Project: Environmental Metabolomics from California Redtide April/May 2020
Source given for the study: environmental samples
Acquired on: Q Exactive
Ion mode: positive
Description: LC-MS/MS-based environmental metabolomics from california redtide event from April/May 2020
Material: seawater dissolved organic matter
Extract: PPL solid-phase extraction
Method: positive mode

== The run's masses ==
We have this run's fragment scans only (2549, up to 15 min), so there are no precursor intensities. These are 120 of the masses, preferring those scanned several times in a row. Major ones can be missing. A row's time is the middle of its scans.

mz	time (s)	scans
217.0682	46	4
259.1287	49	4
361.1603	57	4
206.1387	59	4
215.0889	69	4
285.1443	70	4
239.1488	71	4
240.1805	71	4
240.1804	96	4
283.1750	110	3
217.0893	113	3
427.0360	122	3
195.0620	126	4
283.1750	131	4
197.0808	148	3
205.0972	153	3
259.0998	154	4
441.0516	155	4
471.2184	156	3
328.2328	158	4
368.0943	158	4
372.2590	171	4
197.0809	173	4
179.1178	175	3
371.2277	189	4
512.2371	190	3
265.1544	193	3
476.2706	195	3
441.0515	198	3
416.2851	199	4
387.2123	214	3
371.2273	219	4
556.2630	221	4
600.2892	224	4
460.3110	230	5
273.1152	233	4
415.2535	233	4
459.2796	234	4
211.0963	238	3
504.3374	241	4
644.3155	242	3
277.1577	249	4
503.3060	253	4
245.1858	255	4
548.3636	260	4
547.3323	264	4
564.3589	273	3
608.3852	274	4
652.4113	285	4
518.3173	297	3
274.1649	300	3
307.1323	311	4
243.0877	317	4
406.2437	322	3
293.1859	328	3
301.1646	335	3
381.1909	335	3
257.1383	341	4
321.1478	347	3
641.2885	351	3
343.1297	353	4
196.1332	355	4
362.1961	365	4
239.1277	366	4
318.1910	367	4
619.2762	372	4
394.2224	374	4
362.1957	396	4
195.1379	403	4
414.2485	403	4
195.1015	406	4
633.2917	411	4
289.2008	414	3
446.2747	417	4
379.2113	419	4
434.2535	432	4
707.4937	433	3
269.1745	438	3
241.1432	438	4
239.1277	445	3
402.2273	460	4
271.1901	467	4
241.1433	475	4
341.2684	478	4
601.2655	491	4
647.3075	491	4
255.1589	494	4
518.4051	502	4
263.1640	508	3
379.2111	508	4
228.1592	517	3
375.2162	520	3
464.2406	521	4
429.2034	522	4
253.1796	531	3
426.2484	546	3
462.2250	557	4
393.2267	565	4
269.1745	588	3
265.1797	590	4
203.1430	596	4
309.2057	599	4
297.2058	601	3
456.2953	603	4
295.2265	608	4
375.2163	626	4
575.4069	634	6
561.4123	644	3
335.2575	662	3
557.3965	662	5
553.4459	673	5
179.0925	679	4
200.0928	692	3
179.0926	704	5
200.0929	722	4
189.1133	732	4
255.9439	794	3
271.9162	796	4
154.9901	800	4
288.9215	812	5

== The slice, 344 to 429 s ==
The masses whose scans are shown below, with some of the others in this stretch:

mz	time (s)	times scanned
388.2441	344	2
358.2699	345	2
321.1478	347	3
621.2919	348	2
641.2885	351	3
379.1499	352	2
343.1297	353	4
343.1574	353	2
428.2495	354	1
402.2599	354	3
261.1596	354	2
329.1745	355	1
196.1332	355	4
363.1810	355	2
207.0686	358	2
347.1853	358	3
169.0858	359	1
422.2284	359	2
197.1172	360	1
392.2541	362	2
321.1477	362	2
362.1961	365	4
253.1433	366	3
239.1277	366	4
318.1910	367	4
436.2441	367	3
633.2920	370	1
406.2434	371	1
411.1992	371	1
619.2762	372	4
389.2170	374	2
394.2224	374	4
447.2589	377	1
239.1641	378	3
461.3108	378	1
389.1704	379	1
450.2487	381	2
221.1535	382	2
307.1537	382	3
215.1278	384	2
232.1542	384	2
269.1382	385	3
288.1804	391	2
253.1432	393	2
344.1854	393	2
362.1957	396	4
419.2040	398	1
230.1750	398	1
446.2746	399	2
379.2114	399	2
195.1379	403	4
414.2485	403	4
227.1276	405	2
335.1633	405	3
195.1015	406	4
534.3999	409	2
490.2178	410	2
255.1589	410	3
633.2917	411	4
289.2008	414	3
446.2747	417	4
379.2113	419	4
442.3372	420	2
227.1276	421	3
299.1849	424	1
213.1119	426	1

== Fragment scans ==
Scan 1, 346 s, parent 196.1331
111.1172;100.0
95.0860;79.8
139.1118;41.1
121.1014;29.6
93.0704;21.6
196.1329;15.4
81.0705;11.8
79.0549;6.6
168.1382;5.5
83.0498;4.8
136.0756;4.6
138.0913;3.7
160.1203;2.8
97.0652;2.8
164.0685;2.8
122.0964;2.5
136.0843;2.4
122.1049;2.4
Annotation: The ion is C11H18NO2+.
Fragment ions:
  196.1329 C11H18NO2+ precursor
  168.1382 C10H18NO+ loss of CO
  139.1118 C9H15O+ loss of C2H3NO
  136.0756 C8H10NO+ loss of C3H8O
  111.1172 C8H15+ loss of C3H3NO2
  95.0860 C7H11+ loss of C4H7NO2
  93.0704 C7H9+ loss of C4H9NO2
  83.0498 C5H7O+ loss of C6H11NO
  81.0705 C6H9+ loss of C5H9NO2
  79.0549 C6H7+ loss of C5H11NO2

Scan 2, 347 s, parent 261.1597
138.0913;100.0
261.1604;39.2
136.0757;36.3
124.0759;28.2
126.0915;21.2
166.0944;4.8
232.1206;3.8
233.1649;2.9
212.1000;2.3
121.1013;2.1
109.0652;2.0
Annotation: Ion C15H21N2O2+, likely [M+H]+ of C15H20N2O2; structure open.
Fragment ions:
  261.1604 C15H21N2O2+ precursor
  138.0913 C8H12NO+ loss of C7H9NO
  136.0757 C8H10NO+ loss of C7H11NO
  126.0915 C7H12NO+ loss of C8H9NO
  124.0759 C7H10NO+ loss of C8H11NO

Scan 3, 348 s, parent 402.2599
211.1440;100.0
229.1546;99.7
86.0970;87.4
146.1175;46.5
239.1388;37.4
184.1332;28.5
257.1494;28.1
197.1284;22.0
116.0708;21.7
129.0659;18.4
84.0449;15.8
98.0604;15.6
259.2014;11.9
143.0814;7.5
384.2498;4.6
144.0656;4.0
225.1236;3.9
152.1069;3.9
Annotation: Ion C19H36N3O6+, likely [M+H]+ of C19H35N3O6; structure open. Class: Polypeptides.
Fragment ions:
  384.2498 C19H34N3O5+ loss of H2O
  259.2014 C13H27N2O3+ loss of C6H9NO3
  257.1494 C12H21N2O4+ loss of C7H15NO2
  239.1388 C12H19N2O3+ loss of C7H17NO3
  229.1546 C11H21N2O3+ loss of C8H15NO3
  211.1440 C11H19N2O2+ loss of C8H17NO4
  197.1284 C10H17N2O2+
  184.1332 C10H18NO2+
  146.1175 C7H16NO2+
  143.0814 C6H11N2O2+
  129.0659 C5H9N2O2+
  116.0708 C5H10NO2+
  98.0604 C5H8NO+
  86.0970 C5H12N+
  84.0449 C4H6NO+

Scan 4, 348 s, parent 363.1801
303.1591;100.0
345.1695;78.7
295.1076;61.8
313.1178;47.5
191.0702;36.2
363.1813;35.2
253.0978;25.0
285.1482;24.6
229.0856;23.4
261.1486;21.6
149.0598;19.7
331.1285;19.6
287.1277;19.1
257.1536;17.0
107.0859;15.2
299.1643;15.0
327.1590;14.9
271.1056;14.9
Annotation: The ion is C20H27O6+.
Fragment ions:
  363.1813 C20H27O6+ precursor
  345.1695 C20H25O5+ loss of H2O
  327.1590 C20H23O4+ loss of 2 H2O
  303.1591 C18H23O4+ loss of C2H4O2
  299.1643 C19H23O3+ loss of CH2O2 + H2O
  287.1277 C17H19O4+ loss of C3H8O2
  285.1482 C18H21O3+ loss of C2H6O3
  261.1486 C16H21O3+ loss of C4H6O3
  257.1536 C17H21O2+ loss of C3H6O4
  229.0856 C14H13O3+ loss of C6H14O3
  191.0702 C11H11O3+ loss of C9H16O3
  149.0598 C9H9O2+
  107.0859 C8H11+

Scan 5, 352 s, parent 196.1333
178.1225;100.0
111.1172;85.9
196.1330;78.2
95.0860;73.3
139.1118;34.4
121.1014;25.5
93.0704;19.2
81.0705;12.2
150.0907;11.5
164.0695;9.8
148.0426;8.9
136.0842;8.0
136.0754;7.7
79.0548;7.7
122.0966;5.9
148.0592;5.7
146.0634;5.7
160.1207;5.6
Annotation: The ion is C11H18NO2+.
Fragment ions:
  196.1330 C11H18NO2+ precursor
  178.1225 C11H16NO+ loss of H2O
  150.0907 C9H12NO+ loss of C2H6O
  139.1118 C9H15O+ loss of C2H3NO
  136.0754 C8H10NO+ loss of C3H8O
  122.0966 C8H12N+ loss of C3H6O2
  111.1172 C8H15+ loss of C3H3NO2
  95.0860 C7H11+ loss of C4H7NO2
  93.0704 C7H9+ loss of C4H9NO2
  81.0705 C6H9+ loss of C5H9NO2
  79.0548 C6H7+ loss of C5H11NO2

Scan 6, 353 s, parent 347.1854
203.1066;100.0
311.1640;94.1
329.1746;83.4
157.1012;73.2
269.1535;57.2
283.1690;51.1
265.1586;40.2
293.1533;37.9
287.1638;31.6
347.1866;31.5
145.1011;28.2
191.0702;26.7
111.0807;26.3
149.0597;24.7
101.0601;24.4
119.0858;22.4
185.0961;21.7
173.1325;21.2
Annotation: The ion is C20H27O5+.
Fragment ions:
  347.1866 C20H27O5+ precursor
  329.1746 C20H25O4+ loss of H2O
  311.1640 C20H23O3+ loss of 2 H2O
  293.1533 C20H21O2+ loss of 3 H2O
  287.1638 C18H23O3+ loss of C2H4O2
  283.1690 C19H23O2+ loss of CH2O2 + H2O
  269.1535 C18H21O2+ loss of C2H6O3
  265.1586 C19H21O+
  203.1066 C13H15O2+ loss of C7H12O3
  191.0702 C11H11O3+ loss of C9H16O2
  185.0961 C13H13O+ loss of C7H14O4
  173.1325 C13H17+ loss of C7H10O5
  157.1012 C12H13+ loss of C8H14O5
  149.0597 C9H9O2+ loss of C11H18O3
  145.1011 C11H13+
  119.0858 C9H11+
  111.0807 C7H11O+
  101.0601 C5H9O2+

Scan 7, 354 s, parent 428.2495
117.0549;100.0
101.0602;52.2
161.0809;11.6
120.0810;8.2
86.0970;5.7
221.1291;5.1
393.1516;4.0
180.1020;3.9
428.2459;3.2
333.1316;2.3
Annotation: Ion C18H38NO10+, likely [M+NH4]+ of C18H34O10; structure open.
Chance of each structure for C18H34O10 [M+NH4]+:
  0.07 COC(=O)COCCOCCOCCOCCOCCOCCOCC(C)=O (in silico)
  0.06 CCOC(=O)CCOCCOCCOCCOCCOCCOCC(=O)OC
  0.87 something else
Fragment ions:
  428.2459 C18H38NO10+ precursor
  161.0809 C7H13O4+
  117.0549 C5H9O3+
  101.0602 C5H9O2+

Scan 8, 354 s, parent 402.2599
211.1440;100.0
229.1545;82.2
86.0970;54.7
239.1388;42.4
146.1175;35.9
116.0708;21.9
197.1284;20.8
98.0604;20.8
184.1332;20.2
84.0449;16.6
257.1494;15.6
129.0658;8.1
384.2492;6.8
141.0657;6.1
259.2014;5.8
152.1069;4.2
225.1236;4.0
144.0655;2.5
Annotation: Ion C19H36N3O6+, likely [M+H]+ of C19H35N3O6; structure open.
Fragment ions:
  384.2492 C19H34N3O5+ loss of H2O
  259.2014 C13H27N2O3+ loss of C6H9NO3
  257.1494 C12H21N2O4+ loss of C7H15NO2
  239.1388 C12H19N2O3+ loss of C7H17NO3
  229.1545 C11H21N2O3+ loss of C8H15NO3
  211.1440 C11H19N2O2+ loss of C8H17NO4
  197.1284 C10H17N2O2+
  184.1332 C10H18NO2+
  152.1069 C9H14NO+
  146.1175 C7H16NO2+
  141.0657 C6H9N2O2+
  129.0658 C5H9N2O2+
  116.0708 C5H10NO2+
  98.0604 C5H8NO+
  86.0970 C5H12N+
  84.0449 C4H6NO+

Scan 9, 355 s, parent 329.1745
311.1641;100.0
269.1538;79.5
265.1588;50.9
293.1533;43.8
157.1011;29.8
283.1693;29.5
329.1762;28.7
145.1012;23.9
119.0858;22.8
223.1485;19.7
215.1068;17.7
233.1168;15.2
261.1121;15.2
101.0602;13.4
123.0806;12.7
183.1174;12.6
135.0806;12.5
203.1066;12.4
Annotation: The ion is best explained as C20H25O4+.
Fragment ions:
  329.1762 C20H25O4+ precursor
  311.1641 C20H23O3+ loss of H2O
  293.1533 C20H21O2+ loss of 2 H2O
  283.1693 C19H23O2+ loss of CH2O2
  269.1538 C18H21O2+ loss of C2H4O2
  265.1588 C19H21O+ loss of CH2O2 + H2O
  261.1121 C15H17O4+ loss of C5H8
  233.1168 C14H17O3+ loss of C6H8O
  223.1485 C17H19+ loss of C3H6O4
  215.1068 C14H15O2+ loss of C6H10O2
  203.1066 C13H15O2+ loss of C7H10O2
  183.1174 C14H15+ loss of C6H10O4
  157.1011 C12H13+ loss of C8H12O4
  145.1012 C11H13+ loss of C9H12O4
  135.0806 C9H11O+ loss of C11H14O3
  119.0858 C9H11+
  101.0602 C5H9O2+

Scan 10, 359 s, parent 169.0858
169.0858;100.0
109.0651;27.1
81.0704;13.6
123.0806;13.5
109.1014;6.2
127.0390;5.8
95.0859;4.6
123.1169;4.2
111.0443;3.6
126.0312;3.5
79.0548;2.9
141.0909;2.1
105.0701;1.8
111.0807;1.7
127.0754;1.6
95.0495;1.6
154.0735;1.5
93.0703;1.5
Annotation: Ion C9H13O3+, likely [M+H]+ of C9H12O3; structure open.
Chance of each structure for C9H12O3 [M+H]+:
  0.13 3-methyl-2-(3-oxobutyl)-2H-furan-5-one, CC(=O)CCC1OC(=O)C=C1C
  0.13 3,5-dimethyl-5-(2-oxopropyl)furan-2-one, CC(=O)CC1(C)C=C(C)C(=O)O1
  0.05 CC(=O)CCC1=C(C)COC1=O (in silico)
  0.69 something else
Fragment ions:
  169.0858 C9H13O3+ precursor
  141.0909 C8H13O2+ loss of CO
  127.0754 C7H11O2+ loss of C2H2O
  127.0390 C6H7O3+ loss of C3H6
  126.0312 C6H6O3+•
  111.0807 C7H11O+ loss of C2H2O2
  111.0443 C6H7O2+ loss of C3H6O
  109.0651 C7H9O+ loss of C2H4O2
  105.0701 C8H9+ loss of CH2O2 + H2O
  95.0859 C7H11+ loss of C2H2O3
  95.0495 C6H7O+ loss of C3H6O2
  93.0703 C7H9+ loss of C2H4O3
  81.0704 C6H9+ loss of C3H4O3
  79.0548 C6H7+ loss of C3H6O3

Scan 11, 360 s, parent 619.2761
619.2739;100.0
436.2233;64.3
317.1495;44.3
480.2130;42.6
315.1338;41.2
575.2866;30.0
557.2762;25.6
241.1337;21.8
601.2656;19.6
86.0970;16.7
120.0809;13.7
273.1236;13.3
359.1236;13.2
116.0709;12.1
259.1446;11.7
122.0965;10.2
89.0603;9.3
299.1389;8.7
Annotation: Ion C33H39N4O8+, likely [M+H]+ of C33H38N4O8; structure open.
Fragment ions:
  619.2739 C33H39N4O8+ precursor
  601.2656 C33H37N4O7+ loss of H2O
  575.2866 C32H39N4O6+ loss of CO2
  557.2762 C32H37N4O5+ loss of CH2O3
  480.2130 C26H30N3O6+ loss of C7H9NO2
  436.2233 C25H30N3O4+ loss of C8H9NO4
  359.1236 C18H19N2O6+
  317.1495 C17H21N2O4+
  315.1338 C17H19N2O4+
  299.1389 C17H19N2O3+
  273.1236 C15H17N2O3+
  259.1446 C15H19N2O2+
  241.1337 C15H17N2O+
  122.0965 C8H12N+
  120.0809 C8H10N+
  116.0709 C5H10NO2+
  86.0970 C5H12N+

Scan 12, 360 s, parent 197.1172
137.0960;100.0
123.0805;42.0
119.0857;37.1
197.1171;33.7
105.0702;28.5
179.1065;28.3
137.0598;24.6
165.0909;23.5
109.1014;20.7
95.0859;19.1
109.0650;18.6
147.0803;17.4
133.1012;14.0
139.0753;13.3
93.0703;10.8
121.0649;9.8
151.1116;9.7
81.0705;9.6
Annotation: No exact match. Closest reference: Methyl jasmonate, CCC=CCC1C(=O)CCC1CC(=O)OC ([M+H]+ 225.1485), shifted by -28.0313 (-C2H4). Likely C11H16O3, observed as [M+H]+. The link is tentative.
Fragment ions:
  197.1171 C11H17O3+ precursor
  179.1065 C11H15O2+ loss of H2O
  165.0909 C10H13O2+ loss of CH4O
  151.1116 C10H15O+ loss of CH2O2
  147.0803 C10H11O+
  137.0960 C9H13O+ loss of C2H4O2
  137.0598 C8H9O2+ loss of C3H8O
  121.0649 C8H9O+ loss of C3H8O2
  119.0857 C9H11+ loss of C2H6O3
  109.1014 C8H13+ loss of C3H4O3
  109.0650 C7H9O+ loss of C4H8O2
  105.0702 C8H9+ loss of C3H8O3
  95.0859 C7H11+ loss of C4H6O3
  93.0703 C7H9+ loss of C4H8O3
  81.0705 C6H9+ loss of C5H8O3

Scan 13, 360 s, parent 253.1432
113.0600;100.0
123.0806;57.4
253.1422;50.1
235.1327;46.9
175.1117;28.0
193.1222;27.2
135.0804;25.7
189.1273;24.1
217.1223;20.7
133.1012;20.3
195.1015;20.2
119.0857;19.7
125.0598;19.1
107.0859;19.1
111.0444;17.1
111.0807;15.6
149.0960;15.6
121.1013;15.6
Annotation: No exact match. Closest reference: artemisinin, CC1CCC2C(C)C(=O)OC3OC4(C)CCC1C32OO4 ([M+H-H2O]+ 265.1434), shifted by -12.0000 (-C). Ion formula C14H21O4+. The link is tentative.
Fragment ions:
  253.1422 C14H21O4+ precursor
  235.1327 C14H19O3+ loss of H2O
  217.1223 C14H17O2+ loss of 2 H2O
  195.1015 C11H15O3+ loss of C3H6O
  193.1222 C12H17O2+ loss of C2H4O2
  189.1273 C13H17O+ loss of CH2O2 + H2O
  175.1117 C12H15O+ loss of C2H6O3
  149.0960 C10H13O+ loss of C4H8O3
  135.0804 C9H11O+ loss of C5H10O3
  125.0598 C7H9O2+ loss of C7H12O2
  119.0857 C9H11+ loss of C5H10O4
  113.0600 C6H9O2+ loss of C8H12O2
  111.0807 C7H11O+ loss of C7H10O3
  107.0859 C8H11+ loss of C6H10O4

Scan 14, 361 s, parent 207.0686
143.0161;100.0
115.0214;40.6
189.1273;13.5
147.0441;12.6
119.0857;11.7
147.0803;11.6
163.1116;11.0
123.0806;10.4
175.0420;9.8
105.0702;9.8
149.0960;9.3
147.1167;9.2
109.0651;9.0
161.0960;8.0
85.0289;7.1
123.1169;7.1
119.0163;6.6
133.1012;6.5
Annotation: Small ions: 119.0857 C9H11+, 105.0702 C8H9+, 85.0289 C4H5O2+. Candidate ion formulas, none certain: C8H15O4S+ 0.22.

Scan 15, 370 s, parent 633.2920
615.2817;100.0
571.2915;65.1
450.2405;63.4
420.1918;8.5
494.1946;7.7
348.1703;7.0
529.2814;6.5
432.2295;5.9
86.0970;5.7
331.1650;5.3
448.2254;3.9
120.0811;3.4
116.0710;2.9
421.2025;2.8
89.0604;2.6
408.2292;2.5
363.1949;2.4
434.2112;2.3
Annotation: Neutral losses: H2O to 615.2817. Small ions: 86.0970 C5H12N+. Candidate ion formulas, none certain: C34H41N4O8+ 0.11.

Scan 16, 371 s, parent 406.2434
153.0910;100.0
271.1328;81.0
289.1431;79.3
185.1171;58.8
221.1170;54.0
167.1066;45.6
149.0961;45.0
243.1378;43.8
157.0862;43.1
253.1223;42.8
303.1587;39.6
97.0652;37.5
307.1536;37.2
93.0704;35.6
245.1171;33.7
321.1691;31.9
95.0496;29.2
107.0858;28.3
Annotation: Best ion formula, uncertain: C19H36NO8+.
Fragment ions:
  321.1691 C18H25O5+
  307.1536 C17H23O5+
  303.1587 C18H23O4+
  289.1431 C17H21O4+
  243.1378 C16H19O2+
  221.1170 C13H17O3+
  185.1171 C10H17O3+
  167.1066 C10H15O2+
  157.0862 C8H13O3+
  153.0910 C9H13O2+
  149.0961 C10H13O+
  107.0858 C8H11+
  97.0652 C6H9O+
  95.0496 C6H7O+
  93.0704 C7H9+

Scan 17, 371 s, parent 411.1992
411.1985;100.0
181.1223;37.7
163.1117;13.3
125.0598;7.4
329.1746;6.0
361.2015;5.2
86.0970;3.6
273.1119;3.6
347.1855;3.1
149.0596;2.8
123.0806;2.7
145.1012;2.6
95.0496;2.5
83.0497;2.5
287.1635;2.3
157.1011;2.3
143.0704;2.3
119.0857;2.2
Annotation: Best ion formula, uncertain: C19H32NaO8+. This ion alone may not settle the call.
Fragment ions:
  411.1985 C19H32NaO8+ precursor
  273.1119 C16H17O4+
  181.1223 C11H17O2+
  163.1117 C11H15O+
  157.1011 C12H13+
  149.0596 C9H9O2+
  145.1012 C11H13+
  143.0704 C7H11O3+
  125.0598 C7H9O2+
  119.0857 C9H11+
  95.0496 C6H7O+
  83.0497 C5H7O+

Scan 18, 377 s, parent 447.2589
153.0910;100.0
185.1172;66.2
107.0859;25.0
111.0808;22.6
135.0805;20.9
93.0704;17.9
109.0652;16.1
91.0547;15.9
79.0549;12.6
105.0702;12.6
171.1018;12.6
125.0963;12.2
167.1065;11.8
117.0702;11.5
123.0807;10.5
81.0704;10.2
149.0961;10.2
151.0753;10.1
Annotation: Candidate ion formulas, none certain: C22H39O9+ 0.83. If right, neutral C22H38O9, [M+H]+. If C22H39O9+: fragments: 185.1172 C10H17O3+, 171.1018 C9H15O3+, 167.1065 C10H15O2+, 153.0910 C9H13O2+, 151.0753 C9H11O2+, 149.0961 C10H13O+, 135.0805 C9H11O+, 125.0963 C8H13O+, 117.0702 C9H9+, 111.0808 C7H11O+, 109.0652 C7H9O+, 107.0859 C8H11+, 105.0702 C8H9+, 93.0704 C7H9+, 91.0547 C7H7+, 81.0704 C6H9+, 79.0549 C6H7+.

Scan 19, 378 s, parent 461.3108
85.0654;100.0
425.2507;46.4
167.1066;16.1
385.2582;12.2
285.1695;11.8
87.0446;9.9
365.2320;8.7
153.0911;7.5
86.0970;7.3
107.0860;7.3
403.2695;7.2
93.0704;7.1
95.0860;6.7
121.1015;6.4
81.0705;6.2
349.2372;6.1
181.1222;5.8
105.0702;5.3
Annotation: Small ions: 153.0911 C9H13O2+, 107.0860 C8H11+, 105.0702 C8H9+, 95.0860 C7H11+, 93.0704 C7H9+, 87.0446 C4H7O2+, 86.0970 C5H12N+, 85.0654 C5H9O+.

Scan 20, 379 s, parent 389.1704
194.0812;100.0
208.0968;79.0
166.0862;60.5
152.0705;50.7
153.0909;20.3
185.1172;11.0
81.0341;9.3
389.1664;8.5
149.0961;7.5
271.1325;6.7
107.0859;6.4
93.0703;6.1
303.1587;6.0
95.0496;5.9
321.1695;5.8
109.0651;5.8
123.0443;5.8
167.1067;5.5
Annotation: Ion C20H25N2O6+, likely [M+H]+ of C20H24N2O6; structure open.
Chance of each structure for C20H24N2O6 [M+H]+:
  0.45 COC(=O)CCc1c(Cc2[nH]c(C=O)c(C)c2CCC(=O)O)[nH]c(C=O)c1C
  0.55 something else
Fragment ions:
  321.1695 C18H25O5+ loss of C2N2O
  303.1587 C18H23O4+ loss of C2H2N2O2
  271.1325 C17H19O3+ loss of C3H6N2O3
  208.0968 C11H14NO3+ loss of C9H11NO3
  194.0812 C10H12NO3+ loss of C10H13NO3
  185.1172 C10H17O3+
  167.1067 C10H15O2+
  166.0862 C9H12NO2+
  153.0909 C9H13O2+
  152.0705 C8H10NO2+
  149.0961 C10H13O+
  123.0443 C7H7O2+
  109.0651 C7H9O+
  107.0859 C8H11+
  95.0496 C6H7O+
  93.0703 C7H9+
  81.0341 C5H5O+

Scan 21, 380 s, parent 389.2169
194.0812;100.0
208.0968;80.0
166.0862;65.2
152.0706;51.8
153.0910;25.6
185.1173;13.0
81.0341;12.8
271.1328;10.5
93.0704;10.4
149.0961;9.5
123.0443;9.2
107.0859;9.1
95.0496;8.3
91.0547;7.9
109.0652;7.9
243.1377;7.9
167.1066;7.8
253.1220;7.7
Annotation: Best ion formula, uncertain: C19H33O8+. A better scan would help confirm this. Much of the strong signal is not assigned to this ion.

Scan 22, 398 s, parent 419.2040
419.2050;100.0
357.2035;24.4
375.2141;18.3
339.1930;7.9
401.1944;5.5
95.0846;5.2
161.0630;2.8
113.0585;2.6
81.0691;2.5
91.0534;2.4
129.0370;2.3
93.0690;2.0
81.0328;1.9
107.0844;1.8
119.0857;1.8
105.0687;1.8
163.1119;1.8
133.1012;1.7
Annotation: Ion C21H32NaO7+, likely [M+Na]+ of C21H32O7; structure open. A better scan would help confirm this.
Fragment ions:
  419.2050 C21H32NaO7+ precursor
  401.1944 C21H30NaO6+ loss of H2O
  375.2141 C20H32NaO5+ loss of CO2
  357.2035 C20H30NaO4+ loss of CH2O3
  339.1930 C20H28NaO3+ loss of CH4O4
  163.1119 C11H15O+
  119.0857 C9H11+
  91.0534 C7H7+
  81.0691 C6H9+
  81.0328 C5H5O+

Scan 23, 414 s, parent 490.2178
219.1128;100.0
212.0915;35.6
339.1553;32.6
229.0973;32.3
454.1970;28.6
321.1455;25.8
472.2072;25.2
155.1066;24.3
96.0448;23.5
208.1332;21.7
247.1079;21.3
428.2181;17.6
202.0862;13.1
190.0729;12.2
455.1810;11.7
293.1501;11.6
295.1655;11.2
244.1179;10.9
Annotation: Ion C24H32N3O8+, likely [M+H]+ of C24H31N3O8; structure open.
Fragment ions:
  472.2072 C24H30N3O7+ loss of H2O
  455.1810 C24H27N2O7+ loss of H2O + NH3
  454.1970 C24H28N3O6+ loss of 2 H2O
  428.2181 C23H30N3O5+ loss of CH2O3
  339.1553 C16H23N2O6+ loss of C8H9NO2
  321.1455 C16H21N2O5+ loss of C8H11NO3
  295.1655 C15H23N2O4+ loss of C9H9NO4
  293.1501 C15H21N2O4+ loss of C9H11NO4
  247.1079 C13H15N2O3+
  244.1179 C11H18NO5+
  229.0973 C13H13N2O2+
  219.1128 C12H15N2O2+
  212.0915 C10H14NO4+
  208.1332 C12H18NO2+
  202.0862 C12H12NO2+
  155.1066 C9H15O2+
  96.0448 C5H6NO+

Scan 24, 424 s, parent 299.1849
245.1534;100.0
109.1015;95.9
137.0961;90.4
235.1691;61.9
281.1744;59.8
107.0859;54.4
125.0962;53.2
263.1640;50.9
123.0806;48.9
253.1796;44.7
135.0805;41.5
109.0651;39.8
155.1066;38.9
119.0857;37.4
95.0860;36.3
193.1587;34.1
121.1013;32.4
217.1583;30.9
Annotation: The ion is C16H27O5+.
Fragment ions:
  281.1744 C16H25O4+ loss of H2O
  263.1640 C16H23O3+ loss of 2 H2O
  253.1796 C15H25O3+ loss of CH2O2
  245.1534 C16H21O2+ loss of 3 H2O
  235.1691 C15H23O2+ loss of CH2O2 + H2O
  217.1583 C15H21O+
  193.1587 C13H21O+ loss of C3H6O4
  155.1066 C9H15O2+ loss of C7H12O3
  137.0961 C9H13O+ loss of C7H14O4
  135.0805 C9H11O+ loss of C7H16O4
  125.0962 C8H13O+ loss of C8H14O4
  119.0857 C9H11+ loss of C7H16O5
  109.1015 C8H13+ loss of C8H14O5
  109.0651 C7H9O+ loss of C9H18O4
  107.0859 C8H11+ loss of C8H16O5
  95.0860 C7H11+

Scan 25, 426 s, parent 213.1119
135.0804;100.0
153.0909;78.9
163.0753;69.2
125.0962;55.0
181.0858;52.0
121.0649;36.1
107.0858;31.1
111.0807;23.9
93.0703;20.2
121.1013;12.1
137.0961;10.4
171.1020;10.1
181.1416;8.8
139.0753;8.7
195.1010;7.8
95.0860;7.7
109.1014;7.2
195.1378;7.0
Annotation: The ion is C11H17O4+.
Fragment ions:
  195.1010 C11H15O3+ loss of H2O
  181.0858 C10H13O3+ loss of CH4O
  171.1020 C9H15O3+ loss of C2H2O
  163.0753 C10H11O2+
  153.0909 C9H13O2+ loss of C2H4O2
  139.0753 C8H11O2+ loss of C3H6O2
  137.0961 C9H13O+ loss of C2H4O3
  135.0804 C9H11O+ loss of C2H6O3
  125.0962 C8H13O+ loss of C3H4O3
  121.0649 C8H9O+ loss of C3H8O3
  111.0807 C7H11O+ loss of C4H6O3
  109.1014 C8H13+ loss of C3H4O4
  107.0858 C8H11+ loss of C3H6O4
  95.0860 C7H11+ loss of C4H6O4
  93.0703 C7H9+ loss of C4H8O4

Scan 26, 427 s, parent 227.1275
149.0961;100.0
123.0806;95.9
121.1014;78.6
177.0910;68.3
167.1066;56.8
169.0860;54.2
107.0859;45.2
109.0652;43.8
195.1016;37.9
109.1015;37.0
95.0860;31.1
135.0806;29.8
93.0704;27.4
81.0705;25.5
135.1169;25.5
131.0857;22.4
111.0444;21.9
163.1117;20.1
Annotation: Ion C12H19O4+, likely [M+H]+ of C12H18O4; structure open.
Fragment ions:
  195.1016 C11H15O3+ loss of CH4O
  177.0910 C11H13O2+
  169.0860 C9H13O3+ loss of C3H6O
  167.1066 C10H15O2+ loss of C2H4O2
  163.1117 C11H15O+ loss of CH2O2 + H2O
  149.0961 C10H13O+ loss of C2H6O3
  135.1169 C10H15+ loss of C2H4O4
  135.0806 C9H11O+ loss of C3H8O3
  131.0857 C10H11+
  111.0444 C6H7O2+ loss of C6H12O2
  109.1015 C8H13+ loss of C4H6O4
  109.0652 C7H9O+ loss of C5H10O3
  107.0859 C8H11+ loss of C4H8O4
  95.0860 C7H11+ loss of C5H8O4
  93.0704 C7H9+ loss of C5H10O4
  81.0705 C6H9+ loss of C6H10O4

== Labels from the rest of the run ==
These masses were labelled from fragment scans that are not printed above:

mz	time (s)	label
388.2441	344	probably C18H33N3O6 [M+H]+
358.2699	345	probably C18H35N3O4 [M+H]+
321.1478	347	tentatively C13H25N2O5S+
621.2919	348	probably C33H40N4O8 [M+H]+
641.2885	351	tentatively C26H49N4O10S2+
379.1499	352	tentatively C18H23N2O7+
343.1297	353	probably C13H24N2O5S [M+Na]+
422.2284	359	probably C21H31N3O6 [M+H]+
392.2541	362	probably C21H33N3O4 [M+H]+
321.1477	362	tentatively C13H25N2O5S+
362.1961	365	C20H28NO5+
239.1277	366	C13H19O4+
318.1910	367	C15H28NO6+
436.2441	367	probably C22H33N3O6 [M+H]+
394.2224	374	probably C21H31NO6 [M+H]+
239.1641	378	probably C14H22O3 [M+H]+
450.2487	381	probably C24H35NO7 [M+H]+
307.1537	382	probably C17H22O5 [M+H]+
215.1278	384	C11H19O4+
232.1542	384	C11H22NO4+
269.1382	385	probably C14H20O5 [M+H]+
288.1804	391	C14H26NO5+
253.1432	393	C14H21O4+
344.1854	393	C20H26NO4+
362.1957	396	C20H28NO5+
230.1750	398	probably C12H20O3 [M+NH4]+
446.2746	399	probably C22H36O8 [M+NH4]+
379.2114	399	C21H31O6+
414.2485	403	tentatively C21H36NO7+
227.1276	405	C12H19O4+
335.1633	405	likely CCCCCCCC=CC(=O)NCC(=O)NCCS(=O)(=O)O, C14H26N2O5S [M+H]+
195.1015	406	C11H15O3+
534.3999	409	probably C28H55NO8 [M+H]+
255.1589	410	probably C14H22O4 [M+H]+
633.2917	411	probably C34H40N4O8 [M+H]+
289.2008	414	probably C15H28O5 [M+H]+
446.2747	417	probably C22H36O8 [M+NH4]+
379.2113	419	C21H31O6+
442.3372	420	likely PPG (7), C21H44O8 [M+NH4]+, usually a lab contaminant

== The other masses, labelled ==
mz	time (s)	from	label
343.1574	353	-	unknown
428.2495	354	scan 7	probably C18H34O10 [M+NH4]+
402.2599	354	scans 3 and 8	probably C19H35N3O6 [M+H]+
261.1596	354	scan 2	probably C15H20N2O2 [M+H]+
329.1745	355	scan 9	C20H25O4+
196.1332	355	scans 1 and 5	C11H18NO2+
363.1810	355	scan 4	C20H27O6+
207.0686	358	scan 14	unknown
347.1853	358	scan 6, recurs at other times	C20H27O5+ (perhaps background, or a peak's tail)
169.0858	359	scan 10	probably C9H12O3 [M+H]+
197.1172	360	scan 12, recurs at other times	probably C11H16O3 [M+H]+ (perhaps background, or a peak's tail)
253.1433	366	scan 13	C14H21O4+
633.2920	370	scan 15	unknown
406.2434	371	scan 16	tentatively C19H36NO8+
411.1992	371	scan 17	tentatively C19H32NaO8+
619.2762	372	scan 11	probably C33H38N4O8 [M+H]+
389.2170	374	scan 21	tentatively C19H33O8+ (the spectrum may be mixed)
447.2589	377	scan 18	unknown
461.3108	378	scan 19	unknown
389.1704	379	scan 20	probably C20H24N2O6 [M+H]+
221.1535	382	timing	probably [M+H-H2O]+ of the molecule that gives 239.1641 (C14H22O3)
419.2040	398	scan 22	probably C21H32O7 [M+Na]+
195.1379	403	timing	probably [M+H-H2O]+ of the molecule that gives 230.1750 (C12H20O3)
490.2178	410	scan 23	probably C24H31N3O8 [M+H]+
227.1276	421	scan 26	probably C12H18O4 [M+H]+
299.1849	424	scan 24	C16H27O5+
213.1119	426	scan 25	C11H17O4+

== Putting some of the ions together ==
- At 378 s, 2 masses probably come from one molecule, C14H22O3: 239.1641 [M+H]+ and 221.1535 [M+H-H2O]+.
- At 398 s, 2 masses probably come from one molecule, C12H20O3: 230.1750 [M+NH4]+ and 195.1379 [M+H-H2O]+.